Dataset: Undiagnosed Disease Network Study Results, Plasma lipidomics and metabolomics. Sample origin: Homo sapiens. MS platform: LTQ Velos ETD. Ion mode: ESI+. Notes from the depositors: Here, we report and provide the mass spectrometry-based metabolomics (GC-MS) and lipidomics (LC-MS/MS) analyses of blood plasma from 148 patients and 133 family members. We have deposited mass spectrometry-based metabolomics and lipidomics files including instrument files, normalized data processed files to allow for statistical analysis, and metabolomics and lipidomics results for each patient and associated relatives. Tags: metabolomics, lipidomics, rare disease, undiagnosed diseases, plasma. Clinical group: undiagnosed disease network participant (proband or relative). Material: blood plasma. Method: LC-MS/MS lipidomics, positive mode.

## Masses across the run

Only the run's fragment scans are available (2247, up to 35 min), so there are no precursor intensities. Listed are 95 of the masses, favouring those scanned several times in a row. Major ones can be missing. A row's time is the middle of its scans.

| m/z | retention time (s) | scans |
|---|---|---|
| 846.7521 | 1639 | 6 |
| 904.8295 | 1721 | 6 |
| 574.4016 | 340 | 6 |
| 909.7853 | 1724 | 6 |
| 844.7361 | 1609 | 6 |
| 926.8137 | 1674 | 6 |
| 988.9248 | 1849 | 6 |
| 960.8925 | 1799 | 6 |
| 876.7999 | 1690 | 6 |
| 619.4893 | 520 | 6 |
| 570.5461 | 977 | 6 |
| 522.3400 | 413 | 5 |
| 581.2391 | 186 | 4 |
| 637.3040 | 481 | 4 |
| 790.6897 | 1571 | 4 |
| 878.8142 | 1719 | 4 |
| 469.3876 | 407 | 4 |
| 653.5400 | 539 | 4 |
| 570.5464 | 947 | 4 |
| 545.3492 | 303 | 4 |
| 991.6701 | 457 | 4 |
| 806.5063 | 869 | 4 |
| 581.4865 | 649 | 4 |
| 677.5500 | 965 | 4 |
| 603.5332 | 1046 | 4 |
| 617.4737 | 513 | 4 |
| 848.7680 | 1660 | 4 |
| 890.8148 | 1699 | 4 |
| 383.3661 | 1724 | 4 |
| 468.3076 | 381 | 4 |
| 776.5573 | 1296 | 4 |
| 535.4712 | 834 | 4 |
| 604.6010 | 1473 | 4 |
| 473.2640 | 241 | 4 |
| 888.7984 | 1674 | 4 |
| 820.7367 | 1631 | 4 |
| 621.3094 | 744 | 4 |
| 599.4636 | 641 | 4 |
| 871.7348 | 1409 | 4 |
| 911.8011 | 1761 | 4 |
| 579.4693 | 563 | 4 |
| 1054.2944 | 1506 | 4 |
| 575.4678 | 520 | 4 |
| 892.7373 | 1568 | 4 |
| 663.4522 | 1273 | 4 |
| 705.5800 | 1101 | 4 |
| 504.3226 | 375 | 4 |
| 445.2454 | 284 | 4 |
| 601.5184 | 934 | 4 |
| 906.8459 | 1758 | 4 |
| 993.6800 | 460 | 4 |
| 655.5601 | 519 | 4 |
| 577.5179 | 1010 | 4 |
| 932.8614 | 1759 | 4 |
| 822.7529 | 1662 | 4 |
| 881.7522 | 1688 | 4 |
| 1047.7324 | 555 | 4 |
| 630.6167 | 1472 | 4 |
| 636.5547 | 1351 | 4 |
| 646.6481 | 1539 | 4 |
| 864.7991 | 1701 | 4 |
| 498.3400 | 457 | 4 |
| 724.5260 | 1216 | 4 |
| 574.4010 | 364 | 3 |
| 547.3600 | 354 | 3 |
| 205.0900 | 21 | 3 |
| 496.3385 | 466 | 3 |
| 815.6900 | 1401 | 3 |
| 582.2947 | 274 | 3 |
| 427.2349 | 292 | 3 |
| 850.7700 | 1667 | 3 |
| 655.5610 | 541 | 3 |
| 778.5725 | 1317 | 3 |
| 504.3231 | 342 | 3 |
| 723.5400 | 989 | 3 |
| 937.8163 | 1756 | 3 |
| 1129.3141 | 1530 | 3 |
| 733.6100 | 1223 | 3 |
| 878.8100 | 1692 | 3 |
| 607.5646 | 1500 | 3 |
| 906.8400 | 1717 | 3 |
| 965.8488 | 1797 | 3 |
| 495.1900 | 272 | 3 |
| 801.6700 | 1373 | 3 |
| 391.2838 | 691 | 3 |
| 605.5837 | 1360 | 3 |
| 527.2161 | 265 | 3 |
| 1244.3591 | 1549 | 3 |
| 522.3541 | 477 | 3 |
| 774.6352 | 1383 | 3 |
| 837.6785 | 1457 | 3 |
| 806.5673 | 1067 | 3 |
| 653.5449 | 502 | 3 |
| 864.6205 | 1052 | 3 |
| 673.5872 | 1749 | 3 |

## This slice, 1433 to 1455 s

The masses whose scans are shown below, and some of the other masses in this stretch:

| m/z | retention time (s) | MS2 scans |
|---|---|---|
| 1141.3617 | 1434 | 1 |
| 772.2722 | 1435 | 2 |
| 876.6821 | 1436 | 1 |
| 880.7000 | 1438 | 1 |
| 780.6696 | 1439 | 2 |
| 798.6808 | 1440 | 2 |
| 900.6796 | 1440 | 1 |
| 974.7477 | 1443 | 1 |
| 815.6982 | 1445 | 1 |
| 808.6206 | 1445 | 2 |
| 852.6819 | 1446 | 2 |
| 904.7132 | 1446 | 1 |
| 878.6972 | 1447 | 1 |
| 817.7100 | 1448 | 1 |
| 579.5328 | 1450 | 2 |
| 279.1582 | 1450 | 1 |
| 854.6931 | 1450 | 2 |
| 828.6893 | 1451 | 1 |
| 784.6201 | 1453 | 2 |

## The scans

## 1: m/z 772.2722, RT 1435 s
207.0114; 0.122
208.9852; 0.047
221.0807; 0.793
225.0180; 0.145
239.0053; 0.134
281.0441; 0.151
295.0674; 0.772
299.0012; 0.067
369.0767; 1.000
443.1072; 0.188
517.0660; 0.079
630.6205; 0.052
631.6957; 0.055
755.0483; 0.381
Reads as siloxane background ion. This scan alone may not settle the call.

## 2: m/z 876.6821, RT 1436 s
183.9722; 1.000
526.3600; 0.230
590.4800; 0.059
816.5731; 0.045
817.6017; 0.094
Ion formula probably C52H95NO7P+. This scan alone may not settle the call. Some main peaks are unassigned, so the spectrum may be mixed.

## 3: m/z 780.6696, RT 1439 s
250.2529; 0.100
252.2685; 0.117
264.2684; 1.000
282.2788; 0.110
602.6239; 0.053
Likely formula C47H91NO8 ([M+H-H2O]+, ion C47H90NO7+). Likely class: Sphingolipids.
Peak assignments: 250.2529 C17H32N+ | 252.2685 C17H34N+ | 264.2684 C18H34N+ | 282.2788 C18H36NO+ | 602.6239 C41H80NO+ loss of C6H10O6

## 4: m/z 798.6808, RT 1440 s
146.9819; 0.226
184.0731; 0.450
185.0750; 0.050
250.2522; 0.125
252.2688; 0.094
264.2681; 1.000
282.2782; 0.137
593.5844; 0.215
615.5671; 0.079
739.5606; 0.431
The fragments point to hexosylceramide: HexCer 18:1;O2/23:0, C47H91NO8, [M+H]+.
Peak assignments: 250.2522 C17H32N+ | 252.2688 C17H34N+ | 264.2681 C18H34N+ | 282.2782 C18H36NO+ | 593.5844 C39H77O3+

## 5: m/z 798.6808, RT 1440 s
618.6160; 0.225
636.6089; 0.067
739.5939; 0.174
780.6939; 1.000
Ion formula probably C47H92NO8+. This scan alone may not settle the call. Some main peaks are unassigned, so the spectrum may be mixed.

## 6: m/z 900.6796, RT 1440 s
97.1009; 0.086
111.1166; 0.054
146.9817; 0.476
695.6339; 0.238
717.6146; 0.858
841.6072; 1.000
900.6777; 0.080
Likely formula C52H96NO7P ([M+Na]+, ion C52H96NNaO7P+). Likely class: Glycerophospholipids.
Peak assignments: 97.1009 C7H13+ | 111.1166 C8H15+ | 146.9817 C2H5NaO4P+ | 695.6339 C47H83O3+ | 841.6072 C49H87NaO7P+ loss of C3H9N | 900.6777 precursor

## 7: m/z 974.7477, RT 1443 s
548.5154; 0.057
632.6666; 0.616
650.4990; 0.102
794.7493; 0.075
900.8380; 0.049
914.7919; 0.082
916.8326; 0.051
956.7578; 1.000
Ion formula probably C54H104NO13+. This scan alone may not settle the call. Some main peaks are unassigned, so the spectrum may be mixed.

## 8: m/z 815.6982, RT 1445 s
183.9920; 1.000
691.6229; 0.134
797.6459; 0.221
Probably SM 42:1;O2, C47H95N2O6P, as [M+H]+.
Peak assignments: 183.9920 C7H5O4P+•

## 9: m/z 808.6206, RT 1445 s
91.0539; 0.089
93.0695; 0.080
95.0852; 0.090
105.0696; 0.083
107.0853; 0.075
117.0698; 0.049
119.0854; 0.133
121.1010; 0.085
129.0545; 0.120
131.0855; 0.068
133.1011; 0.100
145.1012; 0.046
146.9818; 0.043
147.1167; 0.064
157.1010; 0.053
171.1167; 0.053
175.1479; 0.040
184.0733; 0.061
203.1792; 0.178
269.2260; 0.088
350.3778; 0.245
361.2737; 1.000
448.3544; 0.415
The ion is C47H87NO7P+. Likely class: Glycerophospholipids.
Peak assignments: 91.0539 C7H7+ | 93.0695 C7H9+ | 95.0852 C7H11+ | 105.0696 C8H9+ | 107.0853 C8H11+ | 117.0698 C9H9+ | 119.0854 C9H11+ | 121.1010 C9H13+ | 129.0545 C6H9O3+ | 131.0855 C10H11+ | 133.1011 C10H13+ | 145.1012 C11H13+ | 147.1167 C11H15+ | 157.1010 C12H13+ | 171.1167 C13H15+ | 175.1479 C13H19+ | 184.0733 C5H15NO4P+ | 203.1792 C15H23+ | 269.2260 C20H29+ | 350.3778 C24H48N+ | 361.2737 C23H37O3+ | 448.3544 C24H51NO4P+

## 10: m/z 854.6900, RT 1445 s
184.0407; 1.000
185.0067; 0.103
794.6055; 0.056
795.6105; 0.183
Ion formula probably C50H95NO7P+. The selected precursor is its M+2 isotope peak.

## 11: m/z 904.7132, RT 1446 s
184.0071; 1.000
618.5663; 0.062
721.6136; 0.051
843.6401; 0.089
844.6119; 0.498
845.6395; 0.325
Ion formula probably C54H99NO7P+. This scan alone may not settle the call.
Peak assignments: 721.6136 C48H81O4+ | 845.6395 C51H90O7P+ loss of C3H9N

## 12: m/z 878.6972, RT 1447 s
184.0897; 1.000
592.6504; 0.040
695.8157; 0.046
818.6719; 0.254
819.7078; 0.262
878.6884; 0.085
Ion formula probably C52H97NO7P+. This scan alone may not settle the call.

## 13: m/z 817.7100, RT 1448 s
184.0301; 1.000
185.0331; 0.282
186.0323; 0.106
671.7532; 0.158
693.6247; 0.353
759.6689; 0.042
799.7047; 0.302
Ion formula probably C47H98N2O6P+. This scan alone may not settle the call.

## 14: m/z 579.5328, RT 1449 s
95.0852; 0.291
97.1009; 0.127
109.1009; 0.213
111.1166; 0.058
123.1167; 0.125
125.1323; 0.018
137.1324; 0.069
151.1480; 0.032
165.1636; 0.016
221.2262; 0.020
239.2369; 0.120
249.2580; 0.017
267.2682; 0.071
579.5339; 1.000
The ion is C37H71O4+. Likely class: Glycerolipids.
Peak assignments: 95.0852 C7H11+ | 97.1009 C7H13+ | 109.1009 C8H13+ | 111.1166 C8H15+ | 123.1167 C9H15+ | 125.1323 C9H17+ | 137.1324 C10H17+ | 151.1480 C11H19+ | 165.1636 C12H21+ | 221.2262 C16H29+ | 239.2369 C16H31O+ | 249.2580 C18H33+ | 267.2682 C18H35O+ | 579.5339 precursor

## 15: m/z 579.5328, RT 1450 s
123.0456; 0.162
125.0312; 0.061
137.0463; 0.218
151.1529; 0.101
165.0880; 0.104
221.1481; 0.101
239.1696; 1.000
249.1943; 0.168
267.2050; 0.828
The ion is C37H71O4+. This scan alone may not settle the call.

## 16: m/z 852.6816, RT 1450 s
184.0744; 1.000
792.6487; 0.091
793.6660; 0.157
Level 3: PC O-42:4 | C50H94NO7P | [M+H]+.

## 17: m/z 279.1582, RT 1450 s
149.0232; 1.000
Likely formula C16H22O4 ([M+H]+, ion C16H23O4+). Likely class: Benzene and substituted derivatives.
Possible structures for C16H22O4 [M+H]+ (probability): Diisobutyl phthalate, CC(C)COC(=O)c1ccccc1C(=O)OCC(C)C: 0.29 | Dibutyl phthalate, CCCCOC(=O)c1ccccc1C(=O)OCCCC: 0.07 | Octyl hydrogen phthalate, CCCCCCCCOC(=O)c1ccccc1C(=O)O: 0.06 | not listed: 0.58
Peak assignments: 149.0232 C8H5O3+ loss of C8H18O

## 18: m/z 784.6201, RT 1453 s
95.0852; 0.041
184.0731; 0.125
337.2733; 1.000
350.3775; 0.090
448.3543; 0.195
The ion is C45H87NO7P+. Likely class: Glycerophospholipids.
Peak assignments: 95.0852 C7H11+ | 184.0731 C5H15NO4P+ | 337.2733 C21H37O3+ | 350.3775 C24H48N+ | 448.3543 C24H51NO4P+

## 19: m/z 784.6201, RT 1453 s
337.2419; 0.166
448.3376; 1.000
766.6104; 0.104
Ion formula probably C45H87NO7P+.

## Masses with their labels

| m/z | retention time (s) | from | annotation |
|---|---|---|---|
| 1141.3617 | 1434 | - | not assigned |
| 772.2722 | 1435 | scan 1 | probably a siloxane background ion |
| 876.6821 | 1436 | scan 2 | tentatively C52H95NO7P+ (the spectrum may be mixed) |
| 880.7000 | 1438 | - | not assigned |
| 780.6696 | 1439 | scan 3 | probably C47H91NO8 [M+H-H2O]+ |
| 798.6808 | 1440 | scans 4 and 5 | HexCer 18:1;O2/23:0, C47H91NO8 [M+H]+ |
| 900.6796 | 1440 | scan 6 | probably C52H96NO7P [M+Na]+ |
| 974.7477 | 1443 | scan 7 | tentatively C54H104NO13+ (the spectrum may be mixed) |
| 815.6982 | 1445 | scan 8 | likely SM 42:1;O2, C47H95N2O6P [M+H]+ |
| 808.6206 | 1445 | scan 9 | C47H87NO7P+ |
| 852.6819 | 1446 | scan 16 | PC O-42:4, C50H94NO7P [M+H]+ |
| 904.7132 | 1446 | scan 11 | tentatively C54H99NO7P+ |
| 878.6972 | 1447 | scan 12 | tentatively C52H97NO7P+ |
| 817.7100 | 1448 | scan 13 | tentatively C47H98N2O6P+ |
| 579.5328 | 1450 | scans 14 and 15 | C37H71O4+ |
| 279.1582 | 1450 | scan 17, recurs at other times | probably C16H22O4 [M+H]+ (perhaps background, or a peak's tail) |
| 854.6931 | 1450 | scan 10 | perhaps an isotope peak of C50H95NO7P+ |
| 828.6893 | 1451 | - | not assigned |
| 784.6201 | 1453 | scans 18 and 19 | C45H87NO7P+ |